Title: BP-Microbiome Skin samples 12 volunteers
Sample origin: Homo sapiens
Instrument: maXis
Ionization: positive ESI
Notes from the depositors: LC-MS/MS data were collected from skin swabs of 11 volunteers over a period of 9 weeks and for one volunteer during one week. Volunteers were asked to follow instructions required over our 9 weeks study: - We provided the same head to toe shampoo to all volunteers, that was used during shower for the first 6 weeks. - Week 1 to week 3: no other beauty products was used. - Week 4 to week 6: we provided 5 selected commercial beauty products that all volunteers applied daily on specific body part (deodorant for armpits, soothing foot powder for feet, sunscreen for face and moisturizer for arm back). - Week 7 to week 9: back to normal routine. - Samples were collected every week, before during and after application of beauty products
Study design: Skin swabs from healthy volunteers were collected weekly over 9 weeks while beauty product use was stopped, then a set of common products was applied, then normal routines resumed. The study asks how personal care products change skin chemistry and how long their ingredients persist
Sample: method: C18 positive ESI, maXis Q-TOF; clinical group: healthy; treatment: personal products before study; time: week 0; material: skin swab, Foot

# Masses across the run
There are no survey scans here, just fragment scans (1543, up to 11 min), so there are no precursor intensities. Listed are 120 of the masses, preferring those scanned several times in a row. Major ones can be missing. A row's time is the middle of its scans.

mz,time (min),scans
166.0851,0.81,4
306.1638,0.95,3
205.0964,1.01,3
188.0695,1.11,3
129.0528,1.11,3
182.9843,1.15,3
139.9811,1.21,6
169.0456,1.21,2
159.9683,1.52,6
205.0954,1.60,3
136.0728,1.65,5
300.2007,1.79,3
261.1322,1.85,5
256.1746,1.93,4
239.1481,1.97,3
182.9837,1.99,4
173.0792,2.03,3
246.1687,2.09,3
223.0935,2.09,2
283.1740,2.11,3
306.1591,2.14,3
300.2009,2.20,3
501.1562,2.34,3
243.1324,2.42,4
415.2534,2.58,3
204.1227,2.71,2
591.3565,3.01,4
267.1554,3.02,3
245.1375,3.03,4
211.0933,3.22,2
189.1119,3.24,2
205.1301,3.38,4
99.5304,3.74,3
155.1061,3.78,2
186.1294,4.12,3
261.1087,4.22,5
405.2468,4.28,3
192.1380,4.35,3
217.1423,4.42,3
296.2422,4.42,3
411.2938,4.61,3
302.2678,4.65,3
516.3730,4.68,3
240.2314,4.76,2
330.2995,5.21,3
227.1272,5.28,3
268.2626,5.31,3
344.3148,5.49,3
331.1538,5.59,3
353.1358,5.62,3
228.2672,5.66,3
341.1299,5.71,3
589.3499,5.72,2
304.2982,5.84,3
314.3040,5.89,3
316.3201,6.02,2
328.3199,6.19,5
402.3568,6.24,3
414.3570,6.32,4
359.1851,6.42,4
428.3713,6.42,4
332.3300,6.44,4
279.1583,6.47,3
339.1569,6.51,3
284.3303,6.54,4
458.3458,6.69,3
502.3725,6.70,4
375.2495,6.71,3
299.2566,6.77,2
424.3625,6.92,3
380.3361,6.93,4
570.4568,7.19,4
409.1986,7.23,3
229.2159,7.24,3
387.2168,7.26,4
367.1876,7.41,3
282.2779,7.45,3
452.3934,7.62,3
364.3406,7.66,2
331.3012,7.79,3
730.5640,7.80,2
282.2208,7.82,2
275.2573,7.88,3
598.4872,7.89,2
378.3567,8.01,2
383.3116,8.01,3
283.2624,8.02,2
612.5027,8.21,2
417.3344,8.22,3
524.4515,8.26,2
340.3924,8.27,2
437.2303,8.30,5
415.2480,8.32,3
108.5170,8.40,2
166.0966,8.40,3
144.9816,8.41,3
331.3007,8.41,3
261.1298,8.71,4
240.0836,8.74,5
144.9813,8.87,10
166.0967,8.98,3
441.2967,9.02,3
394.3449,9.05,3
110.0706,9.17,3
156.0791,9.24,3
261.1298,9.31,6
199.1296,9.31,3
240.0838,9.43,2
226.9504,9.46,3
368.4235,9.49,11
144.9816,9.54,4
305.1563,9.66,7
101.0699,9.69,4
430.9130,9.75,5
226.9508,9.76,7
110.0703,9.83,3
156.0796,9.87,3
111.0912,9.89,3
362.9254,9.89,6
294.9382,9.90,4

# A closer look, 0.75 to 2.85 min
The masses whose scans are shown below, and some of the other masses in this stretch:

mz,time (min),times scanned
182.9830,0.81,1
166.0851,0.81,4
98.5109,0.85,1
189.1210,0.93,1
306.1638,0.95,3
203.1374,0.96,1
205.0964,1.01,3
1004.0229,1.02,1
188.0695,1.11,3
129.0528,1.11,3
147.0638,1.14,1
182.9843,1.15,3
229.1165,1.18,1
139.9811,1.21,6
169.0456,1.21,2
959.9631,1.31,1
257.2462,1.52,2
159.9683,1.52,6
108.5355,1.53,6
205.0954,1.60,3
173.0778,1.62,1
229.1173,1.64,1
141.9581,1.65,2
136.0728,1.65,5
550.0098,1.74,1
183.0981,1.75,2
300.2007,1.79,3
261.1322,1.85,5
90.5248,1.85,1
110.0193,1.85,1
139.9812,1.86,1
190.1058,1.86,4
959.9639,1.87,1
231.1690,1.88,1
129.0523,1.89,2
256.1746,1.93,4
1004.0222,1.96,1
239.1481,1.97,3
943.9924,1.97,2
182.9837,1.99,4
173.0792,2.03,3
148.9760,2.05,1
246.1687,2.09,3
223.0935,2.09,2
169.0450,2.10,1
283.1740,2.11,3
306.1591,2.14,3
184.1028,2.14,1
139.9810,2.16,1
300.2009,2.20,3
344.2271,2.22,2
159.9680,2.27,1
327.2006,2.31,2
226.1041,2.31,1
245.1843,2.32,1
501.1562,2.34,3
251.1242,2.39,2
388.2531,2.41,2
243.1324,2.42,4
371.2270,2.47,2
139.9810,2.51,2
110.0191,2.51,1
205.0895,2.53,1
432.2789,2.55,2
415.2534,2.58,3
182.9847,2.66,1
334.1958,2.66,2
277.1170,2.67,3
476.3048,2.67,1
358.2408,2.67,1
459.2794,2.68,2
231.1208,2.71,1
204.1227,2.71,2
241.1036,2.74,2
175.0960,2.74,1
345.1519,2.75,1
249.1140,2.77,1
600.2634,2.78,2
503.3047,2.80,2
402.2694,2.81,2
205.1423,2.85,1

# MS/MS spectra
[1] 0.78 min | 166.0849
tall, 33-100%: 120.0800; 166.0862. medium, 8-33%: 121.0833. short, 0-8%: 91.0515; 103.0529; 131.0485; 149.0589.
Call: C9H11NO2, seen as [M+H]+; assigned to Phenylalanine, NC(Cc1ccccc1)C(=O)O. Class: Carboxylic acids and derivatives.
Ranked candidates for C9H11NO2 [M+H]+: Phenylalanine, NC(Cc1ccccc1)C(=O)O, p=0.91; not listed, p=0.09
Peaks: m/z 103.0529 C8H7+; m/z 120.0800 C8H10N+ phenylalanine immonium; m/z 131.0485 C9H7O+; m/z 149.0589 C9H9O2+; m/z 166.0862 precursor

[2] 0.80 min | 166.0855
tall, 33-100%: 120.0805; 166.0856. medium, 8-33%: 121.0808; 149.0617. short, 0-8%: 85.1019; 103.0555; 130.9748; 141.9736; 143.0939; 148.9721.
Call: Ion C9H12NO2+, likely [M+H]+ of C9H11NO2; structure open.
Ranked candidates: Cinnamic acid, O=C(O)C=Cc1ccccc1 as [M+NH4]+, p=0.08; Phenylalanine, NC(Cc1ccccc1)C(=O)O as [M+H]+, p=0.04; not listed, p=0.88
Peaks: m/z 103.0555 C8H7+; m/z 120.0805 C8H10N+; m/z 166.0856 precursor

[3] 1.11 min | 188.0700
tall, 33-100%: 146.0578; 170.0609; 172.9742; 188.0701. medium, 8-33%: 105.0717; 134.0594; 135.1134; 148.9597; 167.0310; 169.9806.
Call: Best ion formula, uncertain: C11H10NO2+. Much of the strong signal is not assigned to this ion.

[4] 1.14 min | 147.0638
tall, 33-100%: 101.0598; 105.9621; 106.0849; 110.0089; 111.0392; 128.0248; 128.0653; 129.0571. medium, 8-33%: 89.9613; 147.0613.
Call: Best ion formula, uncertain: C6H11O4+. This scan alone may not settle the call. Much of the strong signal is not assigned to this ion.

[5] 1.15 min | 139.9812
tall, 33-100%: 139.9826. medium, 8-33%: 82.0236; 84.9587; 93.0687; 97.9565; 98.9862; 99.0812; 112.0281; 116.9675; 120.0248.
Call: Likely inorganic or metal-containing ion. This scan alone may not settle the call.

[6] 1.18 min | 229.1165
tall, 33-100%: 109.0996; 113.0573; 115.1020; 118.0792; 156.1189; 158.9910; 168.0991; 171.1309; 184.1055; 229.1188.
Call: Best ion formula, uncertain: C10H17N2O4+. This scan alone may not settle the call. Much of the strong signal is not assigned to this ion.

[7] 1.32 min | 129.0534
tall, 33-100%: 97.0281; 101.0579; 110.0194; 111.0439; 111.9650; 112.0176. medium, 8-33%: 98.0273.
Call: Best ion formula, uncertain: C6H9O3+. This scan alone may not settle the call.

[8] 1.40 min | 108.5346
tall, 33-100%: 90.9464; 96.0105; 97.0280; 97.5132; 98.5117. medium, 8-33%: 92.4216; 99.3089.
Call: Likely inorganic or metal-containing ion. This scan alone may not settle the call.

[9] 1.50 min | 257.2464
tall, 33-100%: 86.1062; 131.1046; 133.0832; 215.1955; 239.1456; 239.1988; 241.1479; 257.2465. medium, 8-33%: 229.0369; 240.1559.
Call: Best ion formula, uncertain: C16H33O2+. This scan alone may not settle the call. Much of the strong signal is not assigned to this ion.

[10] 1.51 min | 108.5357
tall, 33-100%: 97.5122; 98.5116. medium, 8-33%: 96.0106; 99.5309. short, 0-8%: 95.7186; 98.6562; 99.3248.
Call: Likely inorganic or metal-containing ion. This scan alone may not settle the call.

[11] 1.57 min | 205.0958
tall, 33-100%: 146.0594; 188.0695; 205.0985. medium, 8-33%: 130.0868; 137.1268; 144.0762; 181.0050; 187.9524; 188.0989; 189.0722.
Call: Best ion formula, uncertain: C11H13N2O2+. Much of the strong signal is not assigned to this ion.

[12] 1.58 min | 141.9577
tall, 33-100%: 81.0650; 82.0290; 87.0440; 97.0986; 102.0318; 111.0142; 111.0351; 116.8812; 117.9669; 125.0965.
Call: Formula: undetermined. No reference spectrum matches.

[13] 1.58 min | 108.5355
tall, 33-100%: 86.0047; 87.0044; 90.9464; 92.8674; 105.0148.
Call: Likely inorganic or metal-containing ion. This scan alone may not settle the call.

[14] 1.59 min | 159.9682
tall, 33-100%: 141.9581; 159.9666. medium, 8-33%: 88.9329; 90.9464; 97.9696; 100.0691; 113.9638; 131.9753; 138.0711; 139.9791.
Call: Likely inorganic or metal-containing ion. This scan alone may not settle the call.

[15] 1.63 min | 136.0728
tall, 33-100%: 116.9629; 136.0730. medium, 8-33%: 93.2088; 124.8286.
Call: The ion is C6H11NNaO+. Another ion of the same compound would help confirm this.

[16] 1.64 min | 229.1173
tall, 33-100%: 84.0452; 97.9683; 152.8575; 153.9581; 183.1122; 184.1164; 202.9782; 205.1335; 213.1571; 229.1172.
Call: The ion is C10H17N2O4+. This scan alone may not settle the call. Much of the strong signal is not assigned to this ion.

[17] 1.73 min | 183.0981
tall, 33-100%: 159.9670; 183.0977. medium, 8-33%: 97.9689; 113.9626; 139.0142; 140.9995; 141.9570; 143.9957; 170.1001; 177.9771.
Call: Likely inorganic or metal-containing ion. This scan alone may not settle the call.

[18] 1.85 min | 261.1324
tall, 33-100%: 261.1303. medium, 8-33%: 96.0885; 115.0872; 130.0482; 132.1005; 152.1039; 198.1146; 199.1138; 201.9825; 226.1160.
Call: Best ion formula, uncertain: C10H22NaO6+. Another ion of the same compound would help confirm this.

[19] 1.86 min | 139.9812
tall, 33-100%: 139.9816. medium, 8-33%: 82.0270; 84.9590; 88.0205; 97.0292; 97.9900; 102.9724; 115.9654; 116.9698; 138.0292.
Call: Likely inorganic or metal-containing ion. This scan alone may not settle the call.

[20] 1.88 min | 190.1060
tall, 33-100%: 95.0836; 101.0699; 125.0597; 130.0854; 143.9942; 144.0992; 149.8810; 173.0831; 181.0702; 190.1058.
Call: Best ion formula, uncertain: C8H16NO4+. This scan alone may not settle the call. Much of the strong signal is not assigned to this ion.

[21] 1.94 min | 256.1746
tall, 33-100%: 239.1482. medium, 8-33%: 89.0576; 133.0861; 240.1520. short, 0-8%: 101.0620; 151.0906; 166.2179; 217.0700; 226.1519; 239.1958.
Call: Likely pentaethylene glycol, OCCOCCOCCOCCOCCO (C10H22O6, [M+NH4]+). This scan alone may not settle the call.
Ranked candidates for C10H22O6 [M+NH4]+: pentaethylene glycol, OCCOCCOCCOCCOCCO, p=0.82; not listed, p=0.18
Peaks: m/z 133.0861 C6H13O3+; m/z 239.1482 C10H23O6+

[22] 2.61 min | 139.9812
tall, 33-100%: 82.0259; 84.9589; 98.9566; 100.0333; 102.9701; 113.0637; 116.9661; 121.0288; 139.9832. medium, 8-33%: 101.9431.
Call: Likely inorganic or metal-containing ion. This scan alone may not settle the call.

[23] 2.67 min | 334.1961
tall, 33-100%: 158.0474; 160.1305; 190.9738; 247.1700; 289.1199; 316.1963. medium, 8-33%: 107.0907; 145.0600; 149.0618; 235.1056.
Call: The ion is C14H28N3O6+. This scan alone may not settle the call.

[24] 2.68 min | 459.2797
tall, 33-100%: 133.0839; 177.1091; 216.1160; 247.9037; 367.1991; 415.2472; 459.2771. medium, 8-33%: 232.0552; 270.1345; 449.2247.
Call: The ion is C20H43O11+. This scan alone may not settle the call. Much of the strong signal is not assigned to this ion.

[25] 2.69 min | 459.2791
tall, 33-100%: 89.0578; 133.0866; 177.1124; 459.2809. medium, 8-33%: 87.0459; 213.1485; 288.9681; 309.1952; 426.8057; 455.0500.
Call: Likely decaethylene glycol, OCCOCCOCCOCCOCCOCCOCCOCCOCCOCCO (C20H42O11, [M+H]+). Much of the strong signal is not assigned to this ion.

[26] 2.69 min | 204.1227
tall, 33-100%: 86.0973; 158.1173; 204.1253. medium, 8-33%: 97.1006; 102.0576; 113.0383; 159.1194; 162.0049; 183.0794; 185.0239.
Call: The ion is C9H18NO4+. Class: Carboxylic acids and derivatives.
Peaks: m/z 86.0973 C5H12N+; m/z 97.1006 C7H13+; m/z 158.1173 C8H16NO2+

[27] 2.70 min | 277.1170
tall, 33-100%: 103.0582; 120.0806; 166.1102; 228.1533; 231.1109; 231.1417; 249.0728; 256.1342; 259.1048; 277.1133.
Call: Losses from the precursor: H2O to 259.1048, CH2O2 to 231.1109. Small ions: 120.0806 C8H10N+. Often a marker: 120.0806 (phenylalanine immonium); isomers are possible. Formula: undetermined. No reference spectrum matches.

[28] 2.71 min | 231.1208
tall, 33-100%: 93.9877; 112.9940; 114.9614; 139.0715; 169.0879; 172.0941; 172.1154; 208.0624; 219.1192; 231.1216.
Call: Best ion formula, uncertain: C11H19O5+. This scan alone may not settle the call. Much of the strong signal is not assigned to this ion.

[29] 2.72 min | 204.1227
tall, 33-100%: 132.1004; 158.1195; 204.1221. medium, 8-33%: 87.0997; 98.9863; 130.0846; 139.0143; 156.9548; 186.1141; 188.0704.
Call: The ion is C9H18NO4+.

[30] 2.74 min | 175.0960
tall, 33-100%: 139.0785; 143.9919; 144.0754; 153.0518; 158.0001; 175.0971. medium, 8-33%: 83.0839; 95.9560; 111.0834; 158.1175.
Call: Ion C8H15O4+, likely [M+H]+ of C8H14O4; structure open. Much of the strong signal is not assigned to this ion.

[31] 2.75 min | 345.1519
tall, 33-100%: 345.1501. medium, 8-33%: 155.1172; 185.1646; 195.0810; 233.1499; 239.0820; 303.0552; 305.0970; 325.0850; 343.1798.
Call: Best ion formula, uncertain: C14H26NaO8+. Another ion of the same compound would help confirm this. Much of the strong signal is not assigned to this ion.

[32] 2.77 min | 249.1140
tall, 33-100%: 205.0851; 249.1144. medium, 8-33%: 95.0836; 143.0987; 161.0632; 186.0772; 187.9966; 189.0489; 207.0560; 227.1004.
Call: Best ion formula, uncertain: C14H17O4+. This scan alone may not settle the call. Much of the strong signal is not assigned to this ion.

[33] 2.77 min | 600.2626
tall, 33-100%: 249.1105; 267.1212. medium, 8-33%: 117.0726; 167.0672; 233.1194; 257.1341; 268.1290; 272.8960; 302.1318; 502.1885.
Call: Likely Lyoniresinol 9'-glucoside, COc1cc(C2c3c(cc(OC)c(O)c3OC)CC(CO)C2COC2OC(CO)C(O)C(O)C2O)cc(OC)c1O or a close isomer (C28H38O13, [M+NH4]+). Class: Lignan glycosides.
Ranked candidates for C28H38O13 [M+NH4]+: Lyoniresinol 9'-glucoside, COc1cc(C2c3c(cc(OC)c(O)c3OC)CC(CO)C2COC2OC(CO)C(O)C(O)C2O)cc(OC)c1O, p=0.32; Lyoniresinol 9-glucoside, COc1cc(C2c3c(cc(OC)c(O)c3OC)CC(COC3OC(CO)C(O)C(O)C3O)C2CO)cc(OC)c1O, p=0.19; COc1cc(C2c3c(cc(OC)c(OC)c3O)CC(COC3OC(CO)C(O)C(O)C3O)C2CO)cc(O)c1OC, p=0.05; COc1cc(C2c3c(cc(OC)c(OC)c3O)CC(CO)C2COC2OC(CO)C(O)C(O)C2O)cc(OC)c1O, p=0.04; not listed, p=0.40
Peaks: m/z 249.1105 C14H17O4+; m/z 257.1341 C20H17+; m/z 267.1212 C14H19O5+; m/z 502.1885 C22H32NO12+

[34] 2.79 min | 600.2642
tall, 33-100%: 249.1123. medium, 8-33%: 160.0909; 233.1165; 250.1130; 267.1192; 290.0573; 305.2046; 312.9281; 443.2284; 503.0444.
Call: Likely Lyoniresinol 9'-glucoside, COc1cc(C2c3c(cc(OC)c(O)c3OC)CC(CO)C2COC2OC(CO)C(O)C(O)C2O)cc(OC)c1O or a close isomer (C28H38O13, [M+NH4]+). Class: Lignan glycosides.
Ranked candidates for C28H38O13 [M+NH4]+: Lyoniresinol 9'-glucoside, COc1cc(C2c3c(cc(OC)c(O)c3OC)CC(CO)C2COC2OC(CO)C(O)C(O)C2O)cc(OC)c1O, p=0.32; Lyoniresinol 9-glucoside, COc1cc(C2c3c(cc(OC)c(O)c3OC)CC(COC3OC(CO)C(O)C(O)C3O)C2CO)cc(OC)c1O, p=0.22; COc1cc(C2c3c(cc(OC)c(OC)c3O)CC(COC3OC(CO)C(O)C(O)C3O)C2CO)cc(O)c1OC, p=0.10; COc1cc(C2c3c(cc(OC)c(OC)c3O)CC(CO)C2COC2OC(CO)C(O)C(O)C2O)cc(OC)c1O, p=0.06; not listed, p=0.30
Peaks: m/z 233.1165 C14H17O3+; m/z 249.1123 C14H17O4+; m/z 443.2284 C22H35O9+

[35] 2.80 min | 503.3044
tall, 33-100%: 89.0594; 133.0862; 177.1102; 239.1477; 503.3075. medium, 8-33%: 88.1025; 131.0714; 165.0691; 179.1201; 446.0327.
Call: Likely undecaethylene glycol, OCCOCCOCCOCCOCCOCCOCCOCCOCCOCCOCCO (C22H46O12, [M+H]+).

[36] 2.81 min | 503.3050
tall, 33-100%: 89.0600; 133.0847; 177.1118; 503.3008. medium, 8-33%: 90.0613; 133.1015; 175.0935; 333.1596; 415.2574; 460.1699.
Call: Likely undecaethylene glycol, OCCOCCOCCOCCOCCOCCOCCOCCOCCOCCOCCO (C22H46O12, [M+H]+).

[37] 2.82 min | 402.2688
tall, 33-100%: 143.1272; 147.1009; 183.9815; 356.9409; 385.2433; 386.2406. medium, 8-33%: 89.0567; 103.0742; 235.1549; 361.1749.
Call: Best ion formula, uncertain: C17H40NO9+. The call may need more than this one scan. Much of the strong signal is not assigned to this ion.

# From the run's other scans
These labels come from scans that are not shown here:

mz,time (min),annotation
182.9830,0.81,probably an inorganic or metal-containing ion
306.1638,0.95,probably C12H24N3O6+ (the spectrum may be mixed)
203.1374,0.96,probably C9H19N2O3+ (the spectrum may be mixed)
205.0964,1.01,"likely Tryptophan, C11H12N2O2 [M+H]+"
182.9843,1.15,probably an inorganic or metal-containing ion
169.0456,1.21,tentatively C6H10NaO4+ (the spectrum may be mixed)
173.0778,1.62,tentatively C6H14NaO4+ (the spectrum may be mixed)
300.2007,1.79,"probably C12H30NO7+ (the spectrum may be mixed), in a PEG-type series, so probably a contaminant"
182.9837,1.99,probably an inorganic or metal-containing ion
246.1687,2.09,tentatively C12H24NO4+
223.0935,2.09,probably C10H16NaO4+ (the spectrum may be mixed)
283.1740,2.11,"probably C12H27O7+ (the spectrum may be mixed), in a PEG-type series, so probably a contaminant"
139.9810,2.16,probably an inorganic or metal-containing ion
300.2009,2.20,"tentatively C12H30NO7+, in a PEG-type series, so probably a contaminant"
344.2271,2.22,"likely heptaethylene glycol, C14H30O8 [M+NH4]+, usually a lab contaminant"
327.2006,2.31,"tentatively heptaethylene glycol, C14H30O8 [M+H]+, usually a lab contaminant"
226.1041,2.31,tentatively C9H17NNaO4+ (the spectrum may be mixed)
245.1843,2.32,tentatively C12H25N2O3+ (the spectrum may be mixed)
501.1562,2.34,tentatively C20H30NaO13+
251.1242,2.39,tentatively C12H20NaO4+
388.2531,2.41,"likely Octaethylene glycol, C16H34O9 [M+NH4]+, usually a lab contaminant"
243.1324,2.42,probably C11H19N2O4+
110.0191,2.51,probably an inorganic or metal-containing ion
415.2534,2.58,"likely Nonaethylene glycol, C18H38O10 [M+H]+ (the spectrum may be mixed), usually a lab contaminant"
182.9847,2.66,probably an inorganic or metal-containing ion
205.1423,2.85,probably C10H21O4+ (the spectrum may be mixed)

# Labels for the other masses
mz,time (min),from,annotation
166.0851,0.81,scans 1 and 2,"Phenylalanine, C9H11NO2 [M+H]+"
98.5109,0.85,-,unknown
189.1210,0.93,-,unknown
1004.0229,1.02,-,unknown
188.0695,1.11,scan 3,tentatively C11H10NO2+ (the spectrum may be mixed)
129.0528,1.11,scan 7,tentatively C6H9O3+
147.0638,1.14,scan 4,tentatively C6H11O4+ (the spectrum may be mixed)
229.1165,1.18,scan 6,tentatively C10H17N2O4+ (the spectrum may be mixed)
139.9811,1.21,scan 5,probably an inorganic or metal-containing ion
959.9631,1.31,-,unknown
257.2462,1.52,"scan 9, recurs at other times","tentatively C16H33O2+ (the spectrum may be mixed) (perhaps background, or a peak's tail)"
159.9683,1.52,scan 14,probably an inorganic or metal-containing ion
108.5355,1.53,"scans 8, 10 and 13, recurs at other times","probably an inorganic or metal-containing ion (perhaps background, or a peak's tail)"
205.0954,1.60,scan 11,tentatively C11H13N2O2+ (the spectrum may be mixed)
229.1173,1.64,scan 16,probably C10H17N2O4+ (the spectrum may be mixed)
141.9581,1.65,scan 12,unknown
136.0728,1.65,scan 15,probably C6H11NNaO+
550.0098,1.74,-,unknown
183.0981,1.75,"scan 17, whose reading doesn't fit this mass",unknown
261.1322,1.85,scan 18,tentatively C10H22NaO6+
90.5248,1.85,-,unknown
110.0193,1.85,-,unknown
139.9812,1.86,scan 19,probably an inorganic or metal-containing ion
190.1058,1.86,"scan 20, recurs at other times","tentatively C8H16NO4+ (the spectrum may be mixed) (perhaps background, or a peak's tail)"
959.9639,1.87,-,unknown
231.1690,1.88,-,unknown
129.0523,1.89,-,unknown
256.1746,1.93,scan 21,"likely pentaethylene glycol, C10H22O6 [M+NH4]+, usually a lab contaminant"
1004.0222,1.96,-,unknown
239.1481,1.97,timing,"probably [M+H]+ of the molecule that gives 256.1746 (likely pentaethylene glycol), usually a lab contaminant"
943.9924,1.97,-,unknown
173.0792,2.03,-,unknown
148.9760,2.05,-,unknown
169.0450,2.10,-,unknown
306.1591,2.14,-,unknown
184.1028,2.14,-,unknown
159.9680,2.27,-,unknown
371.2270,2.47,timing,"probably [M+H]+ of the molecule that gives 388.2531 (likely Octaethylene glycol), usually a lab contaminant"
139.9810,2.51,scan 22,probably an inorganic or metal-containing ion
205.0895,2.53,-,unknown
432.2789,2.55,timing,"probably [M+NH4]+ of the molecule that gives 415.2534 (likely Nonaethylene glycol), usually a lab contaminant"
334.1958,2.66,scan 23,probably C14H28N3O6+
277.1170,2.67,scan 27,unknown
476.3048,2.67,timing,"probably [M+NH4]+ of the molecule that gives 459.2794 (likely decaethylene glycol), usually a lab contaminant"
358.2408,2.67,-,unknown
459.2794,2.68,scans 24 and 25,"likely decaethylene glycol, C20H42O11 [M+H]+ (the spectrum may be mixed), usually a lab contaminant"
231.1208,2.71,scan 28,tentatively C11H19O5+ (the spectrum may be mixed)
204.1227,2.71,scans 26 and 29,C9H18NO4+
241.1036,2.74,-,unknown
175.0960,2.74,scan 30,probably C8H14O4 [M+H]+ (the spectrum may be mixed)
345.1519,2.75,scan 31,tentatively C14H26NaO8+ (the spectrum may be mixed)
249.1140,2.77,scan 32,tentatively C14H17O4+ (the spectrum may be mixed)
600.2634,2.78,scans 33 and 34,"likely Lyoniresinol 9'-glucoside or an isomer, C28H38O13 [M+NH4]+"
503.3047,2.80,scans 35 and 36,"likely undecaethylene glycol, C22H46O12 [M+H]+, usually a lab contaminant"
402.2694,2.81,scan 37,tentatively C17H40NO9+ (the spectrum may be mixed)

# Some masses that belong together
- At 1.93 min, 2 masses probably come from one molecule, likely pentaethylene glycol (C10H22O6), usually a lab contaminant: 256.1746 [M+NH4]+ and 239.1481 [M+H]+.
- At 2.41 min, 2 masses probably come from one molecule, likely Octaethylene glycol (C16H34O9), usually a lab contaminant: 388.2531 [M+NH4]+ and 371.2270 [M+H]+.
- At 2.58 min, 2 masses probably come from one molecule, likely Nonaethylene glycol (C18H38O10), usually a lab contaminant: 415.2534 [M+H]+ and 432.2789 [M+NH4]+.
- At 2.68 min, 2 masses probably come from one molecule, likely decaethylene glycol (C20H42O11), usually a lab contaminant: 459.2794 [M+H]+ and 476.3048 [M+NH4]+.